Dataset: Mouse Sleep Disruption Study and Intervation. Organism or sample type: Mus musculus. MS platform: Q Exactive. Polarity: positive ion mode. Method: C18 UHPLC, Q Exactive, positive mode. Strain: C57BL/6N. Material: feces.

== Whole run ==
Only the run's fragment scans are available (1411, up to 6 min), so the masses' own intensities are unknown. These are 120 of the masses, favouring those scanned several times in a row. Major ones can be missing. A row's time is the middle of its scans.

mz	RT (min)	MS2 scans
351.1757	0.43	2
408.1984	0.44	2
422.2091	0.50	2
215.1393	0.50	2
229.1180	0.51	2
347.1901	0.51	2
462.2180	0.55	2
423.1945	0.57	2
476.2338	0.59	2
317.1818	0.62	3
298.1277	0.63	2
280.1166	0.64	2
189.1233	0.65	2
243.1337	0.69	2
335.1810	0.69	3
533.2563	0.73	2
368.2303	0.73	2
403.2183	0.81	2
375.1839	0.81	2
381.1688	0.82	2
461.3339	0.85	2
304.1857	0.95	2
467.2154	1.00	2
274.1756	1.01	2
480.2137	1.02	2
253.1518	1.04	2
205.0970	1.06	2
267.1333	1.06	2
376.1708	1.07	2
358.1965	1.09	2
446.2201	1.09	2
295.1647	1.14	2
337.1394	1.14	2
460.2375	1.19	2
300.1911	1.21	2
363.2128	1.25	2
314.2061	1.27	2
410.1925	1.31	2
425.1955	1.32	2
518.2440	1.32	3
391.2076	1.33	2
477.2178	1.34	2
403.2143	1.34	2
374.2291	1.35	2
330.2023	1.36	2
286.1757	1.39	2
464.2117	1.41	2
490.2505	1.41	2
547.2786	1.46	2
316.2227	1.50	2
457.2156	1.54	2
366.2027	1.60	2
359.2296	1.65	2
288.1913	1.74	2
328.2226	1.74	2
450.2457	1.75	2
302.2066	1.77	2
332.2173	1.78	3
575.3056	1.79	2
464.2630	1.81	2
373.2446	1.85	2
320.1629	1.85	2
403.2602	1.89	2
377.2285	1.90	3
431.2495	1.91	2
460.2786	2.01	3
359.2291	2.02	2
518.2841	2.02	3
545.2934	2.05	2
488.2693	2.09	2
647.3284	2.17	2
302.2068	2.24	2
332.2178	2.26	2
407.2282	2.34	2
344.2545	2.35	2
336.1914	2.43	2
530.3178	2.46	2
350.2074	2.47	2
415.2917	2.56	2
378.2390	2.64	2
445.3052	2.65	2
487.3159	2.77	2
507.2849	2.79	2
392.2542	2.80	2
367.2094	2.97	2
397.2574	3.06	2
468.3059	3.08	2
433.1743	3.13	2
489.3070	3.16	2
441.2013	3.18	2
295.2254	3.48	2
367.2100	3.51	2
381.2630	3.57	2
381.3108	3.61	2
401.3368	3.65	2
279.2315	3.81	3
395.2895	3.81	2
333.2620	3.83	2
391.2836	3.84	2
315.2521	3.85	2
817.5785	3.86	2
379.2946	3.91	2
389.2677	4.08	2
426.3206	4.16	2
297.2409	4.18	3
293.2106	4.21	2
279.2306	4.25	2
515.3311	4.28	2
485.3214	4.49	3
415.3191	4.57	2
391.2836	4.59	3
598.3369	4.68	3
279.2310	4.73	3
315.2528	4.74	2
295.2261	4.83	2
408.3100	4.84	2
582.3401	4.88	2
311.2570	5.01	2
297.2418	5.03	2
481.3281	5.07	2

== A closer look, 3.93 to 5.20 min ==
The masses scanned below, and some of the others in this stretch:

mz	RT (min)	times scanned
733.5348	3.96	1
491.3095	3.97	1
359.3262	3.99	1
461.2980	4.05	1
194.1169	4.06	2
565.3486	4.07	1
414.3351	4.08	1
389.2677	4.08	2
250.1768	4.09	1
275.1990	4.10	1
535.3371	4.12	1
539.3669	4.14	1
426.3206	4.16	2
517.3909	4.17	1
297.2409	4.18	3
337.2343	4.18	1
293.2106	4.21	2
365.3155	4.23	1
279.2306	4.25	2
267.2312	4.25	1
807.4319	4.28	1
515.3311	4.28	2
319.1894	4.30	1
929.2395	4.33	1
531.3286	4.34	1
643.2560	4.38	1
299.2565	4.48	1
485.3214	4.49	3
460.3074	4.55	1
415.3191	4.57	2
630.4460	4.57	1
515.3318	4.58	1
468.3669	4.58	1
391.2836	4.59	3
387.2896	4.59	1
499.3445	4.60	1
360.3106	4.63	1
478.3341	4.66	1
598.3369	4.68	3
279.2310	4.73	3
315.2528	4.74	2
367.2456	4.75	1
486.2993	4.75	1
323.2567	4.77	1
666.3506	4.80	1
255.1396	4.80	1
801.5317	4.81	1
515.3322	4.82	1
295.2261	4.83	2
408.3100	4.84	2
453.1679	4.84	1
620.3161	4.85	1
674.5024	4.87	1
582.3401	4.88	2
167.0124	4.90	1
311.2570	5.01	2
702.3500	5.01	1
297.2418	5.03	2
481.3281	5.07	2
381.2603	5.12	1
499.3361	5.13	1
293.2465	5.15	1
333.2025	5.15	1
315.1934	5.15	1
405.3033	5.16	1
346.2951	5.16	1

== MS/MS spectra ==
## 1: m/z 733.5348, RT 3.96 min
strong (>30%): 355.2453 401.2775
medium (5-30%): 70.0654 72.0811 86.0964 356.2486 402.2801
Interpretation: By mass alone: 86.0964 C5H12N+, 72.0811 C4H10N+, 70.0654 C4H8N+. No confident formula. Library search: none.

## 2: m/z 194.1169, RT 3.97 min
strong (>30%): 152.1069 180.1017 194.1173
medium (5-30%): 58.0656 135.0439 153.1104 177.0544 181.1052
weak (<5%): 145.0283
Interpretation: Ion formula probably C11H16NO2+.
Peak formulas, by exact mass: 58.0656: C3H8N+ loss of C8H8O2; 135.0439: C8H7O2+ loss of C3H9N; 152.1069: C9H14NO+ loss of C2H2O; 180.1017: C10H14NO2+ loss of CH2; 194.1173: C11H16NO2+ precursor

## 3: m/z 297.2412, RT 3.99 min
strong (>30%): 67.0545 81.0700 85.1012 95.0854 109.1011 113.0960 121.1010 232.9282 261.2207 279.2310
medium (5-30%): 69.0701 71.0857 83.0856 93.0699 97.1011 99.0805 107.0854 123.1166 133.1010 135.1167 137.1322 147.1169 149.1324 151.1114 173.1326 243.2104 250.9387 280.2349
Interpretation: The ion is C18H33O3+. This scan alone may not settle the call.
Peak formulas, by exact mass: 67.0545: C5H7+; 69.0701: C5H9+; 71.0857: C5H11+; 81.0700: C6H9+; 83.0856: C6H11+; 85.1012: C6H13+; 93.0699: C7H9+; 95.0854: C7H11+; 97.1011: C7H13+; 99.0805: C6H11O+ loss of C12H22O2; 107.0854: C8H11+ loss of C10H22O3; 109.1011: C8H13+ loss of C10H20O3; 113.0960: C7H13O+ loss of C11H20O2; 121.1010: C9H13+ loss of C9H20O3; 123.1166: C9H15+ loss of C9H18O3; 133.1010: C10H13+; 135.1167: C10H15+ loss of C8H18O3; 137.1322: C10H17+ loss of C8H16O3; 147.1169: C11H15+; 149.1324: C11H17+ loss of C7H16O3; 151.1114: C10H15O+ loss of C8H18O2; 243.2104: C18H27+ loss of 3 H2O; 261.2207: C18H29O+ loss of 2 H2O; 279.2310: C18H31O2+ loss of H2O

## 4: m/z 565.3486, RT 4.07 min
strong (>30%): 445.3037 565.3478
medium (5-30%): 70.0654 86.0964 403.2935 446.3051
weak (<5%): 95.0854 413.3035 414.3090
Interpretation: C27H53N2O8S+; most likely C27H52N2O8S as [M+H]+. No structure assigned. This scan alone may not settle the call.
Possible structures for C27H52N2O8S [M+H]+ (probability): C[N+](C)(C)CC(CC(=O)[O-])OC(=O)CCCCCCCCCCCCCCCCC(=O)NCCS(=O)(=O)O (in silico), p=0.14; not listed, p=0.86
Peak formulas, by exact mass: 70.0654: C4H8N+; 86.0964: C5H12N+; 95.0854: C7H11+; 403.2935: C24H39N2O3+; 413.3035: C22H41N2O5+ loss of C5H12O3S; 445.3037: C26H41N2O4+; 565.3478: C27H53N2O8S+ precursor

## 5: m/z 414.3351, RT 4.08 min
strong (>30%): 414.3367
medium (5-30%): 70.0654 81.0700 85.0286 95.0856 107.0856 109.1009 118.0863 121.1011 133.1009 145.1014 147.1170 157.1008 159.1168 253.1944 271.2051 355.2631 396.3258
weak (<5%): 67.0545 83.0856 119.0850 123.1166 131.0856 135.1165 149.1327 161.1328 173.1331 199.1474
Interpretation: [M+H]+ of C27H43NO2; best candidate, uncertain: Solasodine, CC1CCC2(NC1)OC1CC3C4CC=C5CC(O)CCC5(C)C4CCC3(C)C1C2C. Likely class: Steroids and steroid derivatives.
Possible structures for C27H43NO2 [M+H]+ (probability): Solasodine, CC1CCC2(NC1)OC1CC3C4CC=C5CC(O)CCC5(C)C4CCC3(C)C1C2C, p=0.57; CC1=C(CCC(C)CN)OC2CC3C4CC=C5CC(O)CCC5(C)C4CCC3(C)C12, p=0.05; CC1CCC2(NC1)OC1CC3C4CCC5CCC=C(O)C5(C)C4CCC3(C)C1C2C, p=0.04; not listed, p=0.34
Peak formulas, by exact mass: 67.0545: C5H7+; 70.0654: C4H8N+; 81.0700: C6H9+; 83.0856: C6H11+; 85.0286: C4H5O2+; 95.0856: C7H11+; 107.0856: C8H11+; 109.1009: C8H13+; 118.0863: C5H12NO2+; 119.0850: C9H11+; 121.1011: C9H13+; 123.1166: C9H15+; 131.0856: C10H11+; 133.1009: C10H13+; 135.1165: C10H15+; 145.1014: C11H13+; 147.1170: C11H15+; 149.1327: C11H17+; 157.1008: C12H13+; 159.1168: C12H15+; 161.1328: C12H17+; 173.1331: C13H17+; 199.1474: C15H19+; 253.1944: C19H25+ loss of C8H19NO2; 271.2051: C19H27O+ loss of C8H17NO; 355.2631: C24H35O2+ loss of C3H9N; 396.3258: C27H42NO+ loss of H2O; 414.3367: C27H44NO2+ precursor

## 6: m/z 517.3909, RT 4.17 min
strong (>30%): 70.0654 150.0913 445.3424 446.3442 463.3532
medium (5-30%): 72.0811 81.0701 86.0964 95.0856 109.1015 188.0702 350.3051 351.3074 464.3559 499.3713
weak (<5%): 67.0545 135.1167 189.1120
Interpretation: By mass alone: 109.1015 C8H13+, 95.0856 C7H11+, 86.0964 C5H12N+, 81.0701 C6H9+, 72.0811 C4H10N+, 70.0654 C4H8N+. Commonly read as 70.0654 (proline immonium), though other structures fit. No confident formula. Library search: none.

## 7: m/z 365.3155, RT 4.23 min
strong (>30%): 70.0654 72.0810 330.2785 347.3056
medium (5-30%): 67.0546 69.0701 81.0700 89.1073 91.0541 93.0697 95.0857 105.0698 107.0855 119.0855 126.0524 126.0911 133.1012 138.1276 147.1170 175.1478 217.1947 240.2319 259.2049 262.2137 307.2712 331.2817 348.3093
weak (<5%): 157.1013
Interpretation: A weak lead: FA 18:3;O amide of putrescine, C22H40N2O2, [M+H]+.
Peak formulas, by exact mass: 67.0546: C5H7+; 69.0701: C5H9+; 70.0654: C4H8N+; 72.0810: C4H10N+; 81.0700: C6H9+; 89.1073: C4H13N2+; 91.0541: C7H7+; 93.0697: C7H9+; 95.0857: C7H11+; 105.0698: C8H9+; 107.0855: C8H11+; 119.0855: C9H11+; 126.0911: C7H12NO+; 133.1012: C10H13+; 138.1276: C9H16N+; 147.1170: C11H15+; 157.1013: C12H13+; 175.1478: C13H19+ loss of C9H22N2O2; 217.1947: C16H25+ loss of C6H16N2O2; 240.2319: C15H30NO+ loss of C7H11NO; 330.2785: C22H36NO+ loss of H2O + NH3; 347.3056: C22H39N2O+ loss of H2O

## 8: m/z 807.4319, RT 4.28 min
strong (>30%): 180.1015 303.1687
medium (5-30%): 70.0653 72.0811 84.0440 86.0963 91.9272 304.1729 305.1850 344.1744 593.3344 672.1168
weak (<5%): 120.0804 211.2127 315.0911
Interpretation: By mass alone: 86.0963 C5H12N+, 84.0440 C4H6NO+, 72.0811 C4H10N+, 70.0653 C4H8N+. Commonly read as 86.0963 (leucine or isoleucine immonium), though other structures fit. No confident formula. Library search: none.

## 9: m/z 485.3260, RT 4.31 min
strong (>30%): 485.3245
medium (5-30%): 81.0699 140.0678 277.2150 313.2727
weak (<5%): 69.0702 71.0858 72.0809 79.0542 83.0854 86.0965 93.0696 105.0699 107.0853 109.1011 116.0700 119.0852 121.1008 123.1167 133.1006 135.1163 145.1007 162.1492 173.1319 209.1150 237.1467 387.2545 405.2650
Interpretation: By mass alone: 162.1492 C8H20NO2+, 123.1167 C9H15+, 121.1008 C9H13+, 119.0852 C9H11+, 116.0700 C5H10NO2+, 109.1011 C8H13+, 107.0853 C8H11+, 105.0699 C8H9+, 93.0696 C7H9+, 86.0965 C5H12N+, 83.0854 C6H11+, 81.0699 C6H9+, 79.0542 C6H7+, 72.0809 C4H10N+, 71.0858 C5H11+, 69.0702 C5H9+. Commonly read as 86.0965 (leucine or isoleucine immonium), though other structures fit. No confident formula. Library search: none.

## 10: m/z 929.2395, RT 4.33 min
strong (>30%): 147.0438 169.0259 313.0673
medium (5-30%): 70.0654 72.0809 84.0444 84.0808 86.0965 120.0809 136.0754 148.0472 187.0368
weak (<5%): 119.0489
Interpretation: By mass alone: 86.0965 C5H12N+, 84.0808 C5H10N+, 84.0444 C4H6NO+, 72.0809 C4H10N+, 70.0654 C4H8N+. Commonly read as 86.0965 (leucine or isoleucine immonium), 70.0654 (proline immonium), though other structures fit. No confident formula. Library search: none.

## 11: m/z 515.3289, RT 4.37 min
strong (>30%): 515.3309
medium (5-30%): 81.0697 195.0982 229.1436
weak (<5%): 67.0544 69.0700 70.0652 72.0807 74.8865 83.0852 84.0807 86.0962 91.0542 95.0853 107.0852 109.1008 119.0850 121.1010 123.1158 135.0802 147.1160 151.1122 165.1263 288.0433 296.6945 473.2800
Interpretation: Precursor loses C3H6 to 473.2800. By mass alone: 121.1010 C9H13+, 109.1008 C8H13+, 107.0852 C8H11+, 95.0853 C7H11+, 91.0542 C7H7+, 86.0962 C5H12N+, 84.0807 C5H10N+, 83.0852 C6H11+, 81.0697 C6H9+, 72.0807 C4H10N+, 70.0652 C4H8N+, 69.0700 C5H9+, 67.0544 C5H7+. Commonly read as 70.0652 (proline immonium), though other structures fit. No confident formula. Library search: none.

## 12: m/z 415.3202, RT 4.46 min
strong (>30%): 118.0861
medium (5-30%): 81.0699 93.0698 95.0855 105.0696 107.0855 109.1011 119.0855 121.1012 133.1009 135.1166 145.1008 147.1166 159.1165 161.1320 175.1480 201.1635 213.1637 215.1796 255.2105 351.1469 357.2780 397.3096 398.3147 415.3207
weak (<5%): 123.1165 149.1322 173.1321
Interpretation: The ion is C27H43O3+. Likely class: Steroids and steroid derivatives. This scan alone may not settle the call.
Possible structures for C27H46O5 [M+H-2H2O]+ (probability): CC(C)OC(=O)CCC(C)C1CCC2C3C(O)C(O)C4CC(O)CCC4(C)C3CCC12C, p=0.12; CC(C)OC(=O)CCC(C)C1CCC2C3C(O)CC4CC(O)CCC4(C)C3CC(O)C12C, p=0.03; not listed, p=0.85
Peak formulas, by exact mass: 81.0699: C6H9+; 93.0698: C7H9+; 95.0855: C7H11+; 105.0696: C8H9+; 107.0855: C8H11+; 109.1011: C8H13+; 119.0855: C9H11+; 121.1012: C9H13+; 123.1165: C9H15+; 133.1009: C10H13+; 135.1166: C10H15+; 145.1008: C11H13+; 147.1166: C11H15+; 149.1322: C11H17+; 159.1165: C12H15+; 161.1320: C12H17+; 173.1321: C13H17+; 175.1480: C13H19+; 201.1635: C15H21+; 213.1637: C16H21+; 215.1796: C16H23+; 255.2105: C19H27+ loss of C8H16O3; 357.2780: C24H37O2+ loss of C3H6O; 397.3096: C27H41O2+ loss of H2O; 415.3207: C27H43O3+ precursor

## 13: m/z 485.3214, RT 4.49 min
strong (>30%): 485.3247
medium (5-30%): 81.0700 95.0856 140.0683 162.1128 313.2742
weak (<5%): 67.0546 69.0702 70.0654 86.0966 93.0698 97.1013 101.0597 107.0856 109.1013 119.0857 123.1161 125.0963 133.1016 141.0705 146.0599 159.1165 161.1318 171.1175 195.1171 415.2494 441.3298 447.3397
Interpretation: Precursor loses CO2 to 441.3298. By mass alone: 171.1175 C13H15+, 159.1165 C12H15+, 133.1016 C10H13+, 119.0857 C9H11+, 109.1013 C8H13+, 107.0856 C8H11+, 97.1013 C7H13+, 95.0856 C7H11+, 93.0698 C7H9+, 86.0966 C5H12N+, 81.0700 C6H9+, 70.0654 C4H8N+, 69.0702 C5H9+, 67.0546 C5H7+. Commonly read as 86.0966 (leucine or isoleucine immonium), 70.0654 (proline immonium), though other structures fit. No confident formula. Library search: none.

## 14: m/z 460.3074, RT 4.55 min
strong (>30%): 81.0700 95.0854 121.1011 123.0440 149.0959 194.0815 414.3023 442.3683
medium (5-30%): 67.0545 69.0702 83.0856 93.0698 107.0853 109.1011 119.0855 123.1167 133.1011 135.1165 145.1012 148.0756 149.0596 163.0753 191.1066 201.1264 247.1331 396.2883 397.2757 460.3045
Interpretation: Ion formula probably C27H42NO5+.
Peak formulas, by exact mass: 67.0545: C5H7+; 69.0702: C5H9+; 81.0700: C6H9+; 83.0856: C6H11+; 93.0698: C7H9+; 95.0854: C7H11+; 107.0853: C8H11+; 109.1011: C8H13+; 119.0855: C9H11+; 121.1011: C9H13+; 123.0440: C7H7O2+; 123.1167: C9H15+; 133.1011: C10H13+; 135.1165: C10H15+; 145.1012: C11H13+; 148.0756: C9H10NO+; 149.0596: C9H9O2+; 149.0959: C10H13O+; 163.0753: C10H11O2+; 191.1066: C12H15O2+; 194.0815: C10H12NO3+; 201.1264: C14H17O+; 247.1331: C15H19O3+; 396.2883: C26H38NO2+ loss of CH2O2 + H2O; 397.2757: C26H37O3+ loss of CH5NO2; 414.3023: C26H40NO3+ loss of CH2O2; 460.3045: C27H42NO5+ precursor

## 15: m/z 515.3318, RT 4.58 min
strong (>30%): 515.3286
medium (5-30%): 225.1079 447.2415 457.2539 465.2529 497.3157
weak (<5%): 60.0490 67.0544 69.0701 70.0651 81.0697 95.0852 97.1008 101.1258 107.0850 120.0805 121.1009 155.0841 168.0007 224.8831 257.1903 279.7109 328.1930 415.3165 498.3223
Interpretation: By mass alone: 121.1009 C9H13+, 97.1008 C7H13+, 95.0852 C7H11+, 81.0697 C6H9+, 70.0651 C4H8N+, 69.0701 C5H9+, 67.0544 C5H7+. No confident formula. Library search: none.

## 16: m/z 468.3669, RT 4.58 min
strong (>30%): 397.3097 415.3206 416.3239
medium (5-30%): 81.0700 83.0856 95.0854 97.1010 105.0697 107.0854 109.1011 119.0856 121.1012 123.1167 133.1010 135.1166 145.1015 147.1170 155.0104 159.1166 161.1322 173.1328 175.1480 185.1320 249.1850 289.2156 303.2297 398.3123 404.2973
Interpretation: [M+NH4]+ of C27H46O5, probably trihydroxycholestanoic acid, CC(CCCC(C)C1CCC2C3C(O)CC4CC(O)CCC4(C)C3CC(O)C12C)C(=O)O. Likely class: Steroids and steroid derivatives.
Possible structures for C27H46O5 [M+NH4]+ (probability): trihydroxycholestanoic acid, CC(CCCC(C)C1CCC2C3C(O)CC4CC(O)CCC4(C)C3CC(O)C12C)C(=O)O, p=0.75; CC(CCCC(C)C1CC(O)C2C3C(O)CC4CC(O)CCC4(C)C3CCC12C)C(=O)O, p=0.03; not listed, p=0.22
Peak formulas, by exact mass: 81.0700: C6H9+; 83.0856: C6H11+; 95.0854: C7H11+; 97.1010: C7H13+; 105.0697: C8H9+; 107.0854: C8H11+; 109.1011: C8H13+; 119.0856: C9H11+; 121.1012: C9H13+; 123.1167: C9H15+; 133.1010: C10H13+; 135.1166: C10H15+; 145.1015: C11H13+; 147.1170: C11H15+; 159.1166: C12H15+; 161.1322: C12H17+; 173.1328: C13H17+; 175.1480: C13H19+; 185.1320: C14H17+; 249.1850: C16H25O2+; 397.3097: C27H41O2+; 415.3206: C27H43O3+ loss of 2 H2O + NH3

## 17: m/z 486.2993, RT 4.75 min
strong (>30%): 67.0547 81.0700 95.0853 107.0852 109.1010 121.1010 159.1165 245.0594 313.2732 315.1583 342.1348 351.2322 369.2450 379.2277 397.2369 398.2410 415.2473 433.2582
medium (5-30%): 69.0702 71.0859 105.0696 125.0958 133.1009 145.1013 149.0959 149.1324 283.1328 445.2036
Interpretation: By mass alone: 159.1165 C12H15+, 149.1324 C11H17+, 145.1013 C11H13+, 133.1009 C10H13+, 121.1010 C9H13+, 109.1010 C8H13+, 107.0852 C8H11+, 105.0696 C8H9+, 95.0853 C7H11+, 81.0700 C6H9+, 71.0859 C5H11+, 69.0702 C5H9+, 67.0547 C5H7+. No confident formula. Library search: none.

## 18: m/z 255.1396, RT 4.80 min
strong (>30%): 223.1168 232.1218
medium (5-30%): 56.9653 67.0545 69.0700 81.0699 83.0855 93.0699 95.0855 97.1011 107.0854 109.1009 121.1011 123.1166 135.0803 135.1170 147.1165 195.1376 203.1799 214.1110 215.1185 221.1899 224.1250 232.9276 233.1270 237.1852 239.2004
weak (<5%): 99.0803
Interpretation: By mass alone: 147.1165 C11H15+, 135.1170 C10H15+, 123.1166 C9H15+, 121.1011 C9H13+, 109.1009 C8H13+, 107.0854 C8H11+, 97.1011 C7H13+, 95.0855 C7H11+, 93.0699 C7H9+, 83.0855 C6H11+, 81.0699 C6H9+, 69.0700 C5H9+, 67.0545 C5H7+. No confident formula. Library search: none.

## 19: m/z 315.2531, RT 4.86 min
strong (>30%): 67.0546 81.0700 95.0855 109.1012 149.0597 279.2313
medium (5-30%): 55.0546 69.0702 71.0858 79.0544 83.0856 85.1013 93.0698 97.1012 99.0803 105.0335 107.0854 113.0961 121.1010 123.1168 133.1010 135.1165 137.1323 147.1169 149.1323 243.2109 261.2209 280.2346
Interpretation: A weak lead: FA 18:1;O2, C18H34O4, [M+H]+.
Peak formulas, by exact mass: 55.0546: C4H7+; 67.0546: C5H7+; 69.0702: C5H9+; 71.0858: C5H11+; 79.0544: C6H7+; 81.0700: C6H9+; 83.0856: C6H11+; 85.1013: C6H13+; 93.0698: C7H9+; 95.0855: C7H11+; 97.1012: C7H13+; 99.0803: C6H11O+; 105.0335: C7H5O+; 107.0854: C8H11+; 109.1012: C8H13+; 113.0961: C7H13O+; 121.1010: C9H13+; 123.1168: C9H15+ loss of C9H20O4; 133.1010: C10H13+; 135.1165: C10H15+; 137.1323: C10H17+ loss of C8H18O4; 147.1169: C11H15+; 149.1323: C11H17+; 243.2109: C18H27+; 261.2209: C18H29O+ loss of 3 H2O; 279.2313: C18H31O2+ loss of 2 H2O

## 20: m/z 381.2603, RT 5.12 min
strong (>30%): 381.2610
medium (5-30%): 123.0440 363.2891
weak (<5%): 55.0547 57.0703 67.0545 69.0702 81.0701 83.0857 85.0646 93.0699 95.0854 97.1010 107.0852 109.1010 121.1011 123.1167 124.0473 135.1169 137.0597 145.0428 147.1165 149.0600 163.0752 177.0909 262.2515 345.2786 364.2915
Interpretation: Ion formula probably C20H38NaO5+. Another ion of the same compound would help confirm this.
Peak formulas, by exact mass: 55.0547: C4H7+; 57.0703: C4H9+; 67.0545: C5H7+; 69.0702: C5H9+; 81.0701: C6H9+; 83.0857: C6H11+; 85.0646: C5H9O+; 93.0699: C7H9+; 95.0854: C7H11+; 97.1010: C7H13+; 107.0852: C8H11+; 109.1010: C8H13+; 121.1011: C9H13+; 123.0440: C7H7O2+; 123.1167: C9H15+; 135.1169: C10H15+; 137.0597: C8H9O2+; 147.1165: C11H15+; 149.0600: C9H9O2+; 163.0752: C10H11O2+; 177.0909: C11H13O2+; 381.2610: C20H38NaO5+ precursor

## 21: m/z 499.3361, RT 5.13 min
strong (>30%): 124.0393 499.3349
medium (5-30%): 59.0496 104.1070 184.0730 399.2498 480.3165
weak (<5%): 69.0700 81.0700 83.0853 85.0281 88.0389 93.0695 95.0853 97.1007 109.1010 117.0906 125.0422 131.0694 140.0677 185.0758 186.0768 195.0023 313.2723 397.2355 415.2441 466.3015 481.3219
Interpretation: Ion formula probably C29H48NaO5+. This scan alone may not settle the call.

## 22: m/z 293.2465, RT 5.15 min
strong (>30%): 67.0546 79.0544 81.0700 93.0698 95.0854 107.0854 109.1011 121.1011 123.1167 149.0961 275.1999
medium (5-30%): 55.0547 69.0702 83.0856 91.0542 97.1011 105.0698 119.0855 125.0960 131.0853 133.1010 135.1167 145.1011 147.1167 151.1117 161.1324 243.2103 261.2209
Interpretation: A weak lead: FA 18:3 methyl ester, C19H32O2, [M+H]+.
Peak formulas, by exact mass: 55.0547: C4H7+; 67.0546: C5H7+; 69.0702: C5H9+; 79.0544: C6H7+; 81.0700: C6H9+; 83.0856: C6H11+; 91.0542: C7H7+; 93.0698: C7H9+; 95.0854: C7H11+ loss of C12H22O2; 97.1011: C7H13+ loss of C12H20O2; 105.0698: C8H9+ loss of C11H24O2; 107.0854: C8H11+ loss of C11H22O2; 109.1011: C8H13+ loss of C11H20O2; 119.0855: C9H11+ loss of C10H22O2; 121.1011: C9H13+ loss of C10H20O2; 123.1167: C9H15+ loss of C10H18O2; 125.0960: C8H13O+ loss of C11H20O; 131.0853: C10H11+; 133.1010: C10H13+ loss of C9H20O2; 135.1167: C10H15+ loss of C9H18O2; 145.1011: C11H13+; 147.1167: C11H15+ loss of C8H18O2; 149.0961: C10H13O+ loss of C9H20O; 151.1117: C10H15O+ loss of C9H18O; 161.1324: C12H17+ loss of C7H16O2; 243.2103: C18H27+; 261.2209: C18H29O+ loss of CH4O

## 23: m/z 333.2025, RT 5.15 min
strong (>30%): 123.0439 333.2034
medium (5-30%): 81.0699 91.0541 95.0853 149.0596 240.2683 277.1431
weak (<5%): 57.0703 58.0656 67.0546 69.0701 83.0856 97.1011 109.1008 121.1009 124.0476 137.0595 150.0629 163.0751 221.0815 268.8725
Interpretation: Ion formula probably C18H30NaO4+.
Peak formulas, by exact mass: 57.0703: C4H9+; 67.0546: C5H7+; 69.0701: C5H9+; 81.0699: C6H9+; 83.0856: C6H11+; 91.0541: C7H7+; 95.0853: C7H11+; 97.1011: C7H13+; 109.1008: C8H13+; 121.1009: C9H13+; 123.0439: C7H7O2+; 137.0595: C8H9O2+ loss of C10H21NaO2; 149.0596: C9H9O2+; 163.0751: C10H11O2+; 277.1431: C14H22NaO4+ loss of C4H8; 333.2034: C18H30NaO4+ precursor

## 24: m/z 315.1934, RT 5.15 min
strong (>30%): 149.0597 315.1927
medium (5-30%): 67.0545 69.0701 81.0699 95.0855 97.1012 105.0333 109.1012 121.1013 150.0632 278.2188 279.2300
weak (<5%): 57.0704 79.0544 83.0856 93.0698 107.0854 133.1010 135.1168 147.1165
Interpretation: C20H27O3+; most likely C20H26O3 as [M+H]+. No structure assigned.
Possible structures for C20H26O3 [M+H]+ (probability): CC(C)c1ccc2c(c1)C(=O)CC1C(C)(C(=O)O)CCCC21C, p=0.25; CC(C)c1ccc2c(c1)C(=O)CC1C(C)(OC=O)CCCC21C, p=0.12; C=C(CO)c1ccc2c(c1)CCC1C(C)(C(=O)O)CCCC21C, p=0.07; Estradiol acetate, CC(=O)Oc1ccc2c(c1)CCC1C2CCC2(C)C(O)CCC12, p=0.05; CC(C)c1c(O)ccc2c1C=CC1C(C)(C(=O)O)CCCC21C, p=0.03; not listed, p=0.48
Peak formulas, by exact mass: 57.0704: C4H9+; 67.0545: C5H7+; 69.0701: C5H9+; 79.0544: C6H7+; 81.0699: C6H9+; 83.0856: C6H11+; 93.0698: C7H9+; 95.0855: C7H11+; 97.1012: C7H13+; 105.0333: C7H5O+; 107.0854: C8H11+; 109.1012: C8H13+; 121.1013: C9H13+ loss of C11H14O3; 133.1010: C10H13+ loss of C10H14O3; 135.1168: C10H15+ loss of C10H12O3; 147.1165: C11H15+ loss of C9H12O3; 149.0597: C9H9O2+ loss of C11H18O; 315.1927: C20H27O3+ precursor

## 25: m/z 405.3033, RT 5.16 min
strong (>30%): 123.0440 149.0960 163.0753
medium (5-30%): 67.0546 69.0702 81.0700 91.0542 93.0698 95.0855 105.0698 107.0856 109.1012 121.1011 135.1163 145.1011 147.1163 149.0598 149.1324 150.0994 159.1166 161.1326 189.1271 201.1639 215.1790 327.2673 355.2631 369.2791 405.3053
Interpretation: By mass alone: 161.1326 C12H17+, 159.1166 C12H15+, 149.1324 C11H17+, 145.1011 C11H13+, 121.1011 C9H13+, 109.1012 C8H13+, 107.0856 C8H11+, 105.0698 C8H9+, 95.0855 C7H11+, 93.0698 C7H9+, 91.0542 C7H7+, 81.0700 C6H9+, 69.0702 C5H9+, 67.0546 C5H7+. Candidate ion formulas, none certain: C22H45O4S+ 0.36. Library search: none.

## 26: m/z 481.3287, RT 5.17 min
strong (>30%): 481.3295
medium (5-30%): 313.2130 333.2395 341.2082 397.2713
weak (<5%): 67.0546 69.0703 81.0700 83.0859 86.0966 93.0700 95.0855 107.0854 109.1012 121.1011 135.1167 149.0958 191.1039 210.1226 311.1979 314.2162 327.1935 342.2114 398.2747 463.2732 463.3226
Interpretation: Ion formula probably C29H46NaO4+. Another ion of the same compound would help confirm this.
Peak formulas, by exact mass: 67.0546: C5H7+; 69.0703: C5H9+; 81.0700: C6H9+; 83.0859: C6H11+; 93.0700: C7H9+; 95.0855: C7H11+; 107.0854: C8H11+; 109.1012: C8H13+; 121.1011: C9H13+; 135.1167: C10H15+; 149.0958: C10H13O+; 191.1039: C10H16NaO2+; 313.2130: C19H30NaO2+ loss of C10H16O2; 481.3295: C29H46NaO4+ precursor

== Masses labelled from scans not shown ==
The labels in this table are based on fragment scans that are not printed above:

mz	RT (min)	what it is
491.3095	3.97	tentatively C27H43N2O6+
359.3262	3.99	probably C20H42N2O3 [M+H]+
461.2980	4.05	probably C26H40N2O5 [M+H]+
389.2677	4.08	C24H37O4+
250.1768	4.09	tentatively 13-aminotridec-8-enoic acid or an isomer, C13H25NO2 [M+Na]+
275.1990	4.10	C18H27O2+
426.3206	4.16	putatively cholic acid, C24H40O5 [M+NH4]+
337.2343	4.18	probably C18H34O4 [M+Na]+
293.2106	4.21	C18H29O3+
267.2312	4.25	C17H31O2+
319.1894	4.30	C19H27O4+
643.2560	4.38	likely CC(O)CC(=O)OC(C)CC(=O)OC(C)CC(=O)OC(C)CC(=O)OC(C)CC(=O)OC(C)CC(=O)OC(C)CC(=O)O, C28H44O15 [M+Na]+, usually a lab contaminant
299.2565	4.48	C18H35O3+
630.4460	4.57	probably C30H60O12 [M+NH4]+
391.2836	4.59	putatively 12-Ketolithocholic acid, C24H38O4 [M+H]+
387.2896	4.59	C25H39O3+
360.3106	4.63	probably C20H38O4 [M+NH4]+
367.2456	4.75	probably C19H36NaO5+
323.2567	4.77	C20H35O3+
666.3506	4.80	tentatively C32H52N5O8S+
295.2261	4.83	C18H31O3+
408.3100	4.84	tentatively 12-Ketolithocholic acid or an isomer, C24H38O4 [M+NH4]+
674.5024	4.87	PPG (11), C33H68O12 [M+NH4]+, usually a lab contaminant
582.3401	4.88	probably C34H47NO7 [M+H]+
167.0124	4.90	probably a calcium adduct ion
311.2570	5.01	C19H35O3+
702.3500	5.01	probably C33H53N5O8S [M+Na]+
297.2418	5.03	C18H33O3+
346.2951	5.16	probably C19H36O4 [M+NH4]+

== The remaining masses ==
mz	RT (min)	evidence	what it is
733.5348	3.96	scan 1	no label
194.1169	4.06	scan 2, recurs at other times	tentatively C11H16NO2+ (perhaps background, or a peak's tail)
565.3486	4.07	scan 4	probably C27H52N2O8S [M+H]+
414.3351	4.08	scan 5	tentatively Solasodine, C27H43NO2 [M+H]+
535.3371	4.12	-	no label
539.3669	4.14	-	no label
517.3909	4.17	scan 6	no label
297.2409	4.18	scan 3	probably C18H33O3+
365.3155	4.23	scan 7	tentatively FA 18:3;O amide of putrescine, C22H40N2O2 [M+H]+
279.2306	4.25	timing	probably [M+H-2H2O]+ of the molecule that gives 337.2343 (C18H34O4)
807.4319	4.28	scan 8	no label
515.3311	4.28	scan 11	no label
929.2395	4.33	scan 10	no label
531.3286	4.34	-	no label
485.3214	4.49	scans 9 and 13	no label
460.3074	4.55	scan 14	tentatively C27H42NO5+
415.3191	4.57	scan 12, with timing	probably [M+H-2H2O]+ of the molecule that gives 468.3669 (likely trihydroxycholestanoic acid)
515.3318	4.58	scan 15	no label
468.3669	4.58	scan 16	likely trihydroxycholestanoic acid, C27H46O5 [M+NH4]+
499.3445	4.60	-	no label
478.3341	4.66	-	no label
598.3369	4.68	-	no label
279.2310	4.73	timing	probably [M+H-2H2O]+ of the molecule that gives 315.2528 (tentatively FA 18:1;O2)
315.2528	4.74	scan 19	tentatively FA 18:1;O2, C18H34O4 [M+H]+
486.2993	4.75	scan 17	no label
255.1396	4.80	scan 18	no label
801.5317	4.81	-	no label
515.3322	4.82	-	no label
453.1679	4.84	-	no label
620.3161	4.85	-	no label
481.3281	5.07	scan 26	tentatively C29H46NaO4+
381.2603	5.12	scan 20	tentatively C20H38NaO5+
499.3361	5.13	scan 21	tentatively C29H48NaO5+
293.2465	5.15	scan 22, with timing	tentatively FA 18:3 methyl ester, C19H32O2 [M+H]+, though it may just be [M+H-2H2O]+ of the molecule that gives 346.2951 (C19H36O4)
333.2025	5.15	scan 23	tentatively C18H30NaO4+
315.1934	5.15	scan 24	probably C20H26O3 [M+H]+
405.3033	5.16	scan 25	no label

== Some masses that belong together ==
- At 4.18 min, 2 masses probably come from one molecule, C18H34O4: 337.2343 [M+Na]+ and 279.2306 [M+H-2H2O]+.
- At 4.58 min, 2 masses probably come from one molecule, likely trihydroxycholestanoic acid (C27H46O5): 468.3669 [M+NH4]+ and 415.3191 [M+H-2H2O]+.
- At 4.74 min, 2 masses probably come from one molecule, tentatively FA 18:1;O2 (C18H34O4): 315.2528 [M+H]+ and 279.2310 [M+H-2H2O]+.